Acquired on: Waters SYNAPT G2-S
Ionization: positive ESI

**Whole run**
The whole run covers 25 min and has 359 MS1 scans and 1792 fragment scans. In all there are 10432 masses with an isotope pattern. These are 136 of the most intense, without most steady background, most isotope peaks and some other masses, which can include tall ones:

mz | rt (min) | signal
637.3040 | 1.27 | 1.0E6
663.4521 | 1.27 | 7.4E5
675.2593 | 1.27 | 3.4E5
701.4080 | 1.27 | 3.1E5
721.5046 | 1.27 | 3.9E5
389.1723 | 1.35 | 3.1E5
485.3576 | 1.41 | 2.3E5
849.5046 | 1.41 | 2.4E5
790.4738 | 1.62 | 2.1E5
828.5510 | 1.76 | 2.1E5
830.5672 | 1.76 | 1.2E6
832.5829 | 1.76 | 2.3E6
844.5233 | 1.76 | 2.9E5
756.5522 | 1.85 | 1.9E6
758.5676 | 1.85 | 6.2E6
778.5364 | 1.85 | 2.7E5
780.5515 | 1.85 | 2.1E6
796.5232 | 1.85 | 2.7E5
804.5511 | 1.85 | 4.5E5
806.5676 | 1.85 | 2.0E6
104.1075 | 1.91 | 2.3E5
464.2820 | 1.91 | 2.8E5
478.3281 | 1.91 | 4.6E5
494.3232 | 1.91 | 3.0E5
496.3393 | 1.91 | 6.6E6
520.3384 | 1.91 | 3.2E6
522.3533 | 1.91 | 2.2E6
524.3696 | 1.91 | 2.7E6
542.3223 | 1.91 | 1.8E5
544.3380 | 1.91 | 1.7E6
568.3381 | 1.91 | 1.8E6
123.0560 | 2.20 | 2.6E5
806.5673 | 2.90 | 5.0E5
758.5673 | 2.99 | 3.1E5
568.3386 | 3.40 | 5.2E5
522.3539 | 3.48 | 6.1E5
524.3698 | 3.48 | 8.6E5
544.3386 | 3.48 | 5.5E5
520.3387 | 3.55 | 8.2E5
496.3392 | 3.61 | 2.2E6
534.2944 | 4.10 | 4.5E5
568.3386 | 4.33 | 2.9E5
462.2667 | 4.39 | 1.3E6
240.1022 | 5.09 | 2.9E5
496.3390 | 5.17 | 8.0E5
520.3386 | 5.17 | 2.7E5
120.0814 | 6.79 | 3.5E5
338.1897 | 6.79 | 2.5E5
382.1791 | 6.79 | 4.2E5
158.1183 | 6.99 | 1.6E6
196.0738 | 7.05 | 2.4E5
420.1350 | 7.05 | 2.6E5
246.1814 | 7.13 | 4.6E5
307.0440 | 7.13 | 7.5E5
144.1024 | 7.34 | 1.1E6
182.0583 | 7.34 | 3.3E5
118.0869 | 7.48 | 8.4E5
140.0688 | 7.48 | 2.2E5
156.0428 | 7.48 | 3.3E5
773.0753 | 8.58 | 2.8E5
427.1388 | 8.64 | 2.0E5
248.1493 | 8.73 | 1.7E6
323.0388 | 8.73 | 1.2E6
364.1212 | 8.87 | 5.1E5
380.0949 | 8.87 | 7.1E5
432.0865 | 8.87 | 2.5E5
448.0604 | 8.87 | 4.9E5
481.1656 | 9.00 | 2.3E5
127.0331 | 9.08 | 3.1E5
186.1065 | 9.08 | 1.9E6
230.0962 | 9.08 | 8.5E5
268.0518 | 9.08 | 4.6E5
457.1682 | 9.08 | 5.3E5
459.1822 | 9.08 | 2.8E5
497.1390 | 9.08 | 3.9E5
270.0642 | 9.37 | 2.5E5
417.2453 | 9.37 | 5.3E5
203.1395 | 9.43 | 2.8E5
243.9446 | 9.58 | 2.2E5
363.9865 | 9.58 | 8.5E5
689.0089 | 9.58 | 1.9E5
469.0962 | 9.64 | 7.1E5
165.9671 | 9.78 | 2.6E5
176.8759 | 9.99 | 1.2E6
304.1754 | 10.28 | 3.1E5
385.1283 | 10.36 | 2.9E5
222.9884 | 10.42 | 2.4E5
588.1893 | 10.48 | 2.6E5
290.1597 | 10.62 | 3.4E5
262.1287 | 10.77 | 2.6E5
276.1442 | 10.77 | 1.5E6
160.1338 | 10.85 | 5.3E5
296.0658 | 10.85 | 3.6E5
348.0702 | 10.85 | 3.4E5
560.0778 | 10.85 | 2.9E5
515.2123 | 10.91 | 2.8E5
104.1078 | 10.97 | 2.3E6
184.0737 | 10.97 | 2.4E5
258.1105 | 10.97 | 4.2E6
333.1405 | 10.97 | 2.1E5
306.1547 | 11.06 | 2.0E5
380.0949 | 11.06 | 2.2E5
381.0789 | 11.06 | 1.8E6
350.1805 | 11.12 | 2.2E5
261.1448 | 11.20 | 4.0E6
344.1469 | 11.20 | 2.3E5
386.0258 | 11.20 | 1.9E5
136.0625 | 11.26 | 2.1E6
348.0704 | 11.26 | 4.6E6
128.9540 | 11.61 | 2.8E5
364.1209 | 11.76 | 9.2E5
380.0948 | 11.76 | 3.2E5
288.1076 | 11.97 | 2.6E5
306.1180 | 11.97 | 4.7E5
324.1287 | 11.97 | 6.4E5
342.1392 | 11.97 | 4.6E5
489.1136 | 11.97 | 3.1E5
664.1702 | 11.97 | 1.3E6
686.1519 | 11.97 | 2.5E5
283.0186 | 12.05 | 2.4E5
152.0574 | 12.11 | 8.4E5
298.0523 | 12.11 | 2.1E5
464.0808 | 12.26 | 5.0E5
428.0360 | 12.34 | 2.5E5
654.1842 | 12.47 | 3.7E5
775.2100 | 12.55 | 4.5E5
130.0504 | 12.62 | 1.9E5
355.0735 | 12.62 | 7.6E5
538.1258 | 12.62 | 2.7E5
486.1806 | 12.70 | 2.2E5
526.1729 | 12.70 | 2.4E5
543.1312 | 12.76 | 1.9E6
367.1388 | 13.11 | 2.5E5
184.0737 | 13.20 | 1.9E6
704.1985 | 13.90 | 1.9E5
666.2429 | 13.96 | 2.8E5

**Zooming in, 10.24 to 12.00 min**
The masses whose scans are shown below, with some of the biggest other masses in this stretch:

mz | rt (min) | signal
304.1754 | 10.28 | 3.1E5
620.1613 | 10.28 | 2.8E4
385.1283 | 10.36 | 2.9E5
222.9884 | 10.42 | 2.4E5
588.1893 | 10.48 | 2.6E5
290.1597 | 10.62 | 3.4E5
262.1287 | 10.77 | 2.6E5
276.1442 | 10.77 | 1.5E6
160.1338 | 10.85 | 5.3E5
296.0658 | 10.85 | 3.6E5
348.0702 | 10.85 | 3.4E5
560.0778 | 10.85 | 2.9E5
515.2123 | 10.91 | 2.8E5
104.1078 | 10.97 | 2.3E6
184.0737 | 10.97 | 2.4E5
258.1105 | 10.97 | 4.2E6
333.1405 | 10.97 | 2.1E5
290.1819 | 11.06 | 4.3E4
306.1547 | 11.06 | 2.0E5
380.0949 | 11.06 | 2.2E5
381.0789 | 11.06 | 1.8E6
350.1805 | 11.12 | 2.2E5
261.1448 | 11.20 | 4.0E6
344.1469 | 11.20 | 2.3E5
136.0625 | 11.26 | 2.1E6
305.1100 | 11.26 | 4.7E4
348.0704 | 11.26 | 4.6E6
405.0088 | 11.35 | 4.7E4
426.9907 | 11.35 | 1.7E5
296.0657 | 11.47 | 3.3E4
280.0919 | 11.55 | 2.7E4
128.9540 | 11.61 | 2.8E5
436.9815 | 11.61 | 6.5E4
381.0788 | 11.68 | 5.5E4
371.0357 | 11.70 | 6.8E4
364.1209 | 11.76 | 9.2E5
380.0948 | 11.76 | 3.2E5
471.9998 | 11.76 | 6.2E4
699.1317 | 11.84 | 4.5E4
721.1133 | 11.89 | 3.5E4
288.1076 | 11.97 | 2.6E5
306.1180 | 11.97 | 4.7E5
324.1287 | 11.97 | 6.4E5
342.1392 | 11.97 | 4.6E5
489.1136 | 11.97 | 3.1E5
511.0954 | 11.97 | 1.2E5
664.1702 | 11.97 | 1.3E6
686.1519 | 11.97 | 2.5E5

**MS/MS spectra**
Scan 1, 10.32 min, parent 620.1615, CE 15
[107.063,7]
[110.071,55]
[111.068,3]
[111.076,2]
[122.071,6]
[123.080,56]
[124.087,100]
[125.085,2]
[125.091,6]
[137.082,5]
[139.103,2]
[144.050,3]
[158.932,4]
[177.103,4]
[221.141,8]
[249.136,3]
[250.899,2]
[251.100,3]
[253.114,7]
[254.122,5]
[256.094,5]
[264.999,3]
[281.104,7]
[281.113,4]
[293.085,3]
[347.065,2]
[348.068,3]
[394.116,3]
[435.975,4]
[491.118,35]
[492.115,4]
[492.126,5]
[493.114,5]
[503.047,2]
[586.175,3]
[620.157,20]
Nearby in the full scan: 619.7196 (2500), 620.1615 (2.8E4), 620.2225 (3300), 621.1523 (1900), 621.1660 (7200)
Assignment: Small ions: 124.087 C6H10N3+, 122.071 C6H8N3+, 110.071 C5H8N3+. Commonly read as 110.071 (histidine immonium), though other structures fit.

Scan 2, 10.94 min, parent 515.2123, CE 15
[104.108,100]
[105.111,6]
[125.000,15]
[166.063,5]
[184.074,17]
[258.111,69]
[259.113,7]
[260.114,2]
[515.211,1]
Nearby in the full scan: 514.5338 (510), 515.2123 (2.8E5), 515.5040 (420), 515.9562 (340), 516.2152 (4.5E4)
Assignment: Ion formula C16H41N2O12P2+; adduct and structure open.
Assigned peaks:
  m/z 104.108 C5H14NO+
  m/z 125.000 C2H6O4P+
  m/z 166.063 C5H13NO3P+
  m/z 184.074 C5H15NO4P+
  m/z 258.111 C8H21NO6P+
  m/z 515.211 precursor

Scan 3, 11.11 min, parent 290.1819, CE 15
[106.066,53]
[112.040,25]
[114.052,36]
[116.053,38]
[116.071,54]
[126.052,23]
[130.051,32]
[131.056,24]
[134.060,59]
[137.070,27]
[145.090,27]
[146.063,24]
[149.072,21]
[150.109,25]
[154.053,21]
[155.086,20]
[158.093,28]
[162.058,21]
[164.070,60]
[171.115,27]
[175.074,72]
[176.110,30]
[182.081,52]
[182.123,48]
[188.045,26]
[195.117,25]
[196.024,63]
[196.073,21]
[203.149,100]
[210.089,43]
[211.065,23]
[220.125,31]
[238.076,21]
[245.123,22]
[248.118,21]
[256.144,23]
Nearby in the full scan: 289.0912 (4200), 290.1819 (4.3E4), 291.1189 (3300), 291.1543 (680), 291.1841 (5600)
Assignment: Small ions: 158.093 C6H12N3O2+.

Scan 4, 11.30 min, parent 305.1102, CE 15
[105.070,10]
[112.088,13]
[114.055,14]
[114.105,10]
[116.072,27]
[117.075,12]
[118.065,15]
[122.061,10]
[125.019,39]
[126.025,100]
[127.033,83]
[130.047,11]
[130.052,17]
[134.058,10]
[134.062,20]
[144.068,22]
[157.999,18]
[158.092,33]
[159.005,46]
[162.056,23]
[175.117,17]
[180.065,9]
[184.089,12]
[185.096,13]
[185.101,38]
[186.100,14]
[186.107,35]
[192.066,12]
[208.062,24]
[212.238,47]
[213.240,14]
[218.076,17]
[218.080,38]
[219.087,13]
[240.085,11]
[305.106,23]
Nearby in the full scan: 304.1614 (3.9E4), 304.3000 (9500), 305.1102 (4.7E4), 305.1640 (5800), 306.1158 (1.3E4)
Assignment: Small ions: 122.061 C7H8NO+, 116.072 C5H10NO2+, 114.055 C5H8NO2+, 105.070 C8H9+.

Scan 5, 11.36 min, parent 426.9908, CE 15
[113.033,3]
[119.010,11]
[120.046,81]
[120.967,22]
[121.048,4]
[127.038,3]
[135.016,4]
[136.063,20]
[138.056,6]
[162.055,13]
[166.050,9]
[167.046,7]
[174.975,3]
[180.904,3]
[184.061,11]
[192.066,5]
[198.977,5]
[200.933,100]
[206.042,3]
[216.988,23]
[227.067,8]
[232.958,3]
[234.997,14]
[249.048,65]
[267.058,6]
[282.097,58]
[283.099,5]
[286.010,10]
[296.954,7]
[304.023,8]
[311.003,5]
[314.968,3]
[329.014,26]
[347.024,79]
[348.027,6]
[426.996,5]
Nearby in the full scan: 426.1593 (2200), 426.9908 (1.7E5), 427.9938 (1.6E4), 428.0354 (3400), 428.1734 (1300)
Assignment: Tentatively Uridine 5'-diphosphate, O=c1ccn(C2OC(COP(=O)(O)OP(=O)(O)O)C(O)C2O)c(=O)[nH]1 (C9H14N2O12P2, [M+Na]+).

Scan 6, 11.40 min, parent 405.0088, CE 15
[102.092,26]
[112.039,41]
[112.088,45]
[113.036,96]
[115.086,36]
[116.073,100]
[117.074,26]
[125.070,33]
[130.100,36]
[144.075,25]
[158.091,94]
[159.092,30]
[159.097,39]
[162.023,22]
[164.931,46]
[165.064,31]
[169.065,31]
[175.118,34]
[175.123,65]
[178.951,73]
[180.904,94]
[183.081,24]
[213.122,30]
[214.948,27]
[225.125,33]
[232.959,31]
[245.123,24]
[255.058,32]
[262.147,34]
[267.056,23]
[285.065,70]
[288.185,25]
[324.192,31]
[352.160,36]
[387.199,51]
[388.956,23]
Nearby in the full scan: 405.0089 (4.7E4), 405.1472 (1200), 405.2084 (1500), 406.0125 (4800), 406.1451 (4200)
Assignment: Appears at about the same time as scan 5, and together they fit one molecule, C9H14N2O12P2, as [M+Na]+ there and [M+H]+ here. So this ion is probably C9H15N2O12P2+.

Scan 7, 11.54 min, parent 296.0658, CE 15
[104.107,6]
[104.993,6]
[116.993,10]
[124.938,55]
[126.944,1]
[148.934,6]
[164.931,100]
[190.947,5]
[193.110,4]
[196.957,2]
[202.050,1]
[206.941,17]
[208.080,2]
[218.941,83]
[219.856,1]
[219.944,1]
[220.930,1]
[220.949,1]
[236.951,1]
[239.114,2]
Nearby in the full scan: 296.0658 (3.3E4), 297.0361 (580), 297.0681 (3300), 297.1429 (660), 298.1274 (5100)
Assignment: Best ion formula, uncertain: C8H20KNO6P+. This ion alone may not settle the call. Much of the strong signal is not assigned to this ion.

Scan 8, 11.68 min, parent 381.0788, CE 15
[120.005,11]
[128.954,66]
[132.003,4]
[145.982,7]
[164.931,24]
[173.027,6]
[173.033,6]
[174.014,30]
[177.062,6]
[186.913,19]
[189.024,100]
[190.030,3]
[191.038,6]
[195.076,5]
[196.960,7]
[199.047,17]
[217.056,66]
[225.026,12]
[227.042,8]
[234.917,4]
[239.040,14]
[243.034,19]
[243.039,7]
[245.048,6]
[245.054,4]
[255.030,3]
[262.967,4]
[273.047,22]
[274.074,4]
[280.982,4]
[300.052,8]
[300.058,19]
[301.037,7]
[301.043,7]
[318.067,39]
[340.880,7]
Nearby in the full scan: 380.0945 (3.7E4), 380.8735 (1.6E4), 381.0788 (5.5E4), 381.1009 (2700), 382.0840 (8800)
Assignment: Likely inorganic or metal-containing ion. A better scan would help confirm this.

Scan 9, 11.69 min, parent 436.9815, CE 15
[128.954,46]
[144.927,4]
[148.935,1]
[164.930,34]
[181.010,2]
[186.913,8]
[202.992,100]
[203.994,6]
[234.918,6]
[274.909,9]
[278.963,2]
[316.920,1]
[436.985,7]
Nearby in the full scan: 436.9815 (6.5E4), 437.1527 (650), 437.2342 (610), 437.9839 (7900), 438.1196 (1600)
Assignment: Likely inorganic or metal-containing ion.

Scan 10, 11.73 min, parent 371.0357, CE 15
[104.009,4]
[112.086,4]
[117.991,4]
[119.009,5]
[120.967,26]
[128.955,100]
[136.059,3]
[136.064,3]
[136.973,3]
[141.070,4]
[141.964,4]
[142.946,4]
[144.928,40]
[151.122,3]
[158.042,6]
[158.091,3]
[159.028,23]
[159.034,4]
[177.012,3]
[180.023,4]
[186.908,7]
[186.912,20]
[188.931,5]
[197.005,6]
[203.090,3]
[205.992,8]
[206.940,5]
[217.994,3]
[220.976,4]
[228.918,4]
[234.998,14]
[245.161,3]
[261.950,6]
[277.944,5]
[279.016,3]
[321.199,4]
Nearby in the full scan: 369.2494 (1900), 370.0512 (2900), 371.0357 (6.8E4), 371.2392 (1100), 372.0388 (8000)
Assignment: Best ion formula, uncertain: C10H13N4NaO8P+. Much of the strong signal is not assigned to this ion.

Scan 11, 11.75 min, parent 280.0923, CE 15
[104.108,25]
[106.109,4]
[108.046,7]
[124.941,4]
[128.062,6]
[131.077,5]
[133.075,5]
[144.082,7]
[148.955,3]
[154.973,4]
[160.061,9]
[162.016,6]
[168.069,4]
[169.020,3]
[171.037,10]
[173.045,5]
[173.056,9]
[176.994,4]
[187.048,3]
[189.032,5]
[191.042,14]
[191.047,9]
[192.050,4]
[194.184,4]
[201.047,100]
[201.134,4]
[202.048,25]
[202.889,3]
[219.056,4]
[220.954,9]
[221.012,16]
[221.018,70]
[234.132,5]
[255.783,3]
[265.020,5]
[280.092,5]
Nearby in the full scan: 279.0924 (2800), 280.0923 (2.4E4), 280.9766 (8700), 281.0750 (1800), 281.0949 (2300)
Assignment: Best ion formula, uncertain: C8H20NNaO6P+. A better scan would help confirm this.

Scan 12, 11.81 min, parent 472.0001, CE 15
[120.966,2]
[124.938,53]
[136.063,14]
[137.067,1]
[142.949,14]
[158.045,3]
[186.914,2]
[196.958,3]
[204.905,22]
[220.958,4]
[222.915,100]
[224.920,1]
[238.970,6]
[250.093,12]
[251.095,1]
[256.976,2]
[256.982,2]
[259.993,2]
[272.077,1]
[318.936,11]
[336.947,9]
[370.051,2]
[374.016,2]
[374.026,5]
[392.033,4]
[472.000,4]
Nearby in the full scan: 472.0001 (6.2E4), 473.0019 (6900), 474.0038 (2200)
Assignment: Likely inorganic or metal-containing ion.

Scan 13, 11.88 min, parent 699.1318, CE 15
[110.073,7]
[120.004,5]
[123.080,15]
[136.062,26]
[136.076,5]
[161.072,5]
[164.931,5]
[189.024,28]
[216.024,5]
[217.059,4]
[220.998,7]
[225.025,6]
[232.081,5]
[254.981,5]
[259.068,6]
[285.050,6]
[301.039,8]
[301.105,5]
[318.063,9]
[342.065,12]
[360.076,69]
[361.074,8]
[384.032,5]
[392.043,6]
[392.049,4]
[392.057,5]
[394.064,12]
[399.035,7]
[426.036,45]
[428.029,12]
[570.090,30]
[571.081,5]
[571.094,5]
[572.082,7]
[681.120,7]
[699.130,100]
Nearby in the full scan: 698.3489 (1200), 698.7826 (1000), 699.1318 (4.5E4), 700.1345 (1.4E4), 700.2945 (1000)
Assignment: Small ions: 136.076 C8H10NO+, 136.062 C5H6N5+. Commonly read as 136.062 (protonated adenine), though other structures fit.

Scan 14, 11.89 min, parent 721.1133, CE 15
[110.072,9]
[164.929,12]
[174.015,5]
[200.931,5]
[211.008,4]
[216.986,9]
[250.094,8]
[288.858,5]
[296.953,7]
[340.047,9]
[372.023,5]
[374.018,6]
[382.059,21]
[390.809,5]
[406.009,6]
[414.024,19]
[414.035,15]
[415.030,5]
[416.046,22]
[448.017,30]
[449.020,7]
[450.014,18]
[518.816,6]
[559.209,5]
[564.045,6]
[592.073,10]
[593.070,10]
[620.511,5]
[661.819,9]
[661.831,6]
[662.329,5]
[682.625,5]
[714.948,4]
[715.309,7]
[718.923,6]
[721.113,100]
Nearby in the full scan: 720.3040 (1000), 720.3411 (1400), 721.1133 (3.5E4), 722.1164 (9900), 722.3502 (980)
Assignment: Mass differences fit C5H7NO3 to 592.073. Small ions: 110.072 C5H8N3+. Commonly read as 110.072 (histidine immonium), though other structures fit.

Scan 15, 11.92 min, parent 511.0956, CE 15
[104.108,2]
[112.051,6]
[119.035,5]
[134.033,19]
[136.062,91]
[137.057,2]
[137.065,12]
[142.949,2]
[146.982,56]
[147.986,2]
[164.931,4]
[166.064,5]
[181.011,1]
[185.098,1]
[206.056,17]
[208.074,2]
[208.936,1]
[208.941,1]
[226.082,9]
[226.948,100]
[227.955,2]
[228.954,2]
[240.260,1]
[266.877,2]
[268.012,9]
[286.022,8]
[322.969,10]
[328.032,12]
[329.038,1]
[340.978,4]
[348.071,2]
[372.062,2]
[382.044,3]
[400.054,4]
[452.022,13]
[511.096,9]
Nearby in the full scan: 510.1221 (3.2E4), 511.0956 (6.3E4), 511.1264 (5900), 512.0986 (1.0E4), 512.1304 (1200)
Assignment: Tentatively Citicoline, C[N+](C)(C)CCOP(=O)(O)OP(=O)([O-])OCC1OC(n2ccc(N)nc2=O)C(O)C1O (C14H26N4O11P2, [M+Na]+).
Assigned peaks:
  m/z 112.051 C4H6N3O+
  m/z 134.033 C4H5N3NaO+
  m/z 146.982 C2H5NaO4P+
  m/z 511.096 precursor
Possible structures for C14H26N4O11P2 [M+Na]+ (probability):
  Citicoline, C[N+](C)(C)CCOP(=O)(O)OP(=O)([O-])OCC1OC(n2ccc(N)nc2=O)C(O)C1O, p=63%
  something else, p=37%

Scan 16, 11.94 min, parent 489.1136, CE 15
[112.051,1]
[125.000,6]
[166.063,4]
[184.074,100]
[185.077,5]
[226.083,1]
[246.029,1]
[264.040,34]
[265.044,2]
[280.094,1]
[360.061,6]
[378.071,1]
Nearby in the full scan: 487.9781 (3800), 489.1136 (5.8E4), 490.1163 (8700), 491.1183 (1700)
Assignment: Comes out with scan 15, and together they fit one molecule, C14H26N4O11P2, as [M+Na]+ there and [M+H]+ here. Level 2: Citicoline | C14H26N4O11P2 | [M+H]+ | C[N+](C)(C)CCOP(=O)([O-])OP(=O)(O)OCC1OC(n2ccc(N)nc2=O)C(O)C1O.
Assigned peaks:
  m/z 112.051 C4H6N3O+ from *n1ccc(N)nc1=O
  m/z 125.000 C2H6O4P+
  m/z 184.074 C5H15NO4P+ phosphocholine head group
  m/z 226.083 C9H12N3O4+ from *CC1OC(n2ccc(N)nc2=O)C(O)C1O
  m/z 360.061 C12H15N3O8P+

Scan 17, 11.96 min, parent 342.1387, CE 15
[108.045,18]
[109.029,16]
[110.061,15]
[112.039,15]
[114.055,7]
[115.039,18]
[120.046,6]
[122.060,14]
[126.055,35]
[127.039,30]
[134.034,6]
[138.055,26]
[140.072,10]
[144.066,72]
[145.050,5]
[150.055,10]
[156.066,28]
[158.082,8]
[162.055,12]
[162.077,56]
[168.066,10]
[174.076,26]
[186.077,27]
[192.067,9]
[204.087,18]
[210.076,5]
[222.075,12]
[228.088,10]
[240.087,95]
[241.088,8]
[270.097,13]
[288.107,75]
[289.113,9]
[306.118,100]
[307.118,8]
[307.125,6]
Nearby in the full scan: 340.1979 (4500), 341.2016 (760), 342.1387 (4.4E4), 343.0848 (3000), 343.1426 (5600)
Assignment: C12H24NO10+; most likely C12H23NO10 as [M+H]+. No structure assigned.
Assigned peaks:
  m/z 108.045 C6H6NO+
  m/z 109.029 C6H5O2+
  m/z 110.061 C6H8NO+
  m/z 112.039 C5H6NO2+
  m/z 114.055 C5H8NO2+
  m/z 115.039 C5H7O3+
  m/z 120.046 C7H6NO+
  m/z 122.060 C7H8NO+
  m/z 126.055 C6H8NO2+
  m/z 127.039 C6H7O3+
  m/z 138.055 C7H8NO2+
  m/z 144.066 C6H10NO3+
  m/z 145.050 C6H9O4+
  m/z 150.055 C8H8NO2+
  m/z 156.066 C7H10NO3+
  m/z 158.082 C7H12NO3+
  m/z 162.055 C9H8NO2+
  m/z 162.077 C6H12NO4+
  m/z 168.066 C8H10NO3+
  m/z 174.076 C7H12NO4+
  m/z 186.077 C8H12NO4+
  m/z 192.067 C10H10NO3+
  m/z 204.087 C8H14NO5+
  m/z 228.088 C10H14NO5+
  m/z 240.087 C11H14NO5+
Possible structures for C12H23NO10 [M+H]+ (probability):
  O=C(CNC1C(O)OC(CO)C(O)C1O)C(O)C(O)C(O)CO, p=10%
  O=CC(NCC(=O)C(O)C(O)C(O)CO)C(O)C(O)C(O)CO (in silico), p=6%
  something else, p=84%

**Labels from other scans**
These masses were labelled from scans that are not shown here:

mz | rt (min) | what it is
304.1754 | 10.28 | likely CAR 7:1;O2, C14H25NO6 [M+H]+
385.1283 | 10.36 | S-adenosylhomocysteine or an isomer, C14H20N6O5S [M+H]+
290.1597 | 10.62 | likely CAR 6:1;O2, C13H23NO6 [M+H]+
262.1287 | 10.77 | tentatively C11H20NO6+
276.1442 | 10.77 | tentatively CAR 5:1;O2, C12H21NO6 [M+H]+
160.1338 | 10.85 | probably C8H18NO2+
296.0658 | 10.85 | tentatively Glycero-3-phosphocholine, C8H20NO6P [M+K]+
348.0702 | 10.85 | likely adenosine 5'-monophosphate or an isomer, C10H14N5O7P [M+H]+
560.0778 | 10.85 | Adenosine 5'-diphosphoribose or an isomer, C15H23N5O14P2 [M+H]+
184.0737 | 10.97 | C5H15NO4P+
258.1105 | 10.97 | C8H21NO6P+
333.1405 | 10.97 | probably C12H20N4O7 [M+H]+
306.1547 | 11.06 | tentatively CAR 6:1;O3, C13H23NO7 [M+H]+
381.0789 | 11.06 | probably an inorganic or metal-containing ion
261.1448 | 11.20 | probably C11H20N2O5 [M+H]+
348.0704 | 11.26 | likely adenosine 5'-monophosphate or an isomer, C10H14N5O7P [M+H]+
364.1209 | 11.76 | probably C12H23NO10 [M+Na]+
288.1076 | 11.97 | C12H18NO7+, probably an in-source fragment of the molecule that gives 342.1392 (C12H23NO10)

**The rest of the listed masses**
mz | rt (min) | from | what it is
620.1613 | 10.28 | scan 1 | not assigned
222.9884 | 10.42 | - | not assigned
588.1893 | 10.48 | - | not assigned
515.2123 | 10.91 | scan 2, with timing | probably [2M+H]+ of the molecule that gives 296.0658 (tentatively Glycero-3-phosphocholine)
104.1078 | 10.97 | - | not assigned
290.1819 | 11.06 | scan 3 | not assigned
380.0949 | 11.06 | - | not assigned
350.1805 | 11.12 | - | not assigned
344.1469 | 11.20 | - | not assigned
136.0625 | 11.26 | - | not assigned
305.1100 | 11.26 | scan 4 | not assigned
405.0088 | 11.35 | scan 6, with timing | probably [M+H]+ of the molecule that gives 426.9907 (tentatively Uridine 5'-diphosphate)
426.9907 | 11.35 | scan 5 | tentatively Uridine 5'-diphosphate, C9H14N2O12P2 [M+Na]+
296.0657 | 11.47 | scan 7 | tentatively C8H20KNO6P+ (the spectrum may be mixed)
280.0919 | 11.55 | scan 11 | tentatively C8H20NNaO6P+
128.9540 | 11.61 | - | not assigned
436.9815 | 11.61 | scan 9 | probably an inorganic or metal-containing ion
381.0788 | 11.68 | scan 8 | probably an inorganic or metal-containing ion
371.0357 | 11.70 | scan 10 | tentatively C10H13N4NaO8P+ (the spectrum may be mixed)
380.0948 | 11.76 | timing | probably [M+K]+ of the molecule that gives 364.1209 (C12H23NO10)
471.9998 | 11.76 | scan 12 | probably an inorganic or metal-containing ion
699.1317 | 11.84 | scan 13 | not assigned
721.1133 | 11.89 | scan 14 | not assigned
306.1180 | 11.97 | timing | probably [M+H-2H2O]+ of the molecule that gives 342.1392 (C12H23NO10)
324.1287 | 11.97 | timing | probably [M+H-H2O]+ of the molecule that gives 342.1392 (C12H23NO10)
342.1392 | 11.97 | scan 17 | probably C12H23NO10 [M+H]+
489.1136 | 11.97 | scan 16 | putatively Citicoline, C14H26N4O11P2 [M+H]+
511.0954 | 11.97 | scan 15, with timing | probably [M+Na]+ of the molecule that gives 489.1136 (putatively Citicoline)
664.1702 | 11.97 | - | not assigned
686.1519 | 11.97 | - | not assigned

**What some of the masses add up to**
- At 10.85 min, 2 masses probably come from one molecule, tentatively Glycero-3-phosphocholine (C8H20NO6P): 296.0658 [M+K]+ and 515.2123 [2M+H]+.
- At 11.35 min, 2 masses probably come from one molecule, tentatively Uridine 5'-diphosphate (C9H14N2O12P2): 426.9907 [M+Na]+ and 405.0088 [M+H]+.
- At 11.76 min, 2 masses probably come from one molecule, C12H23NO10: 364.1209 [M+Na]+ and 380.0948 [M+K]+.
- At 11.97 min, 2 masses probably come from one molecule, putatively Citicoline (C14H26N4O11P2): 489.1136 [M+H]+ and 511.0954 [M+Na]+.
- At 11.97 min, 4 masses probably come from one molecule, C12H23NO10: 342.1392 [M+H]+, 324.1287 [M+H-H2O]+, 306.1180 [M+H-2H2O]+ and 288.1076 fragment.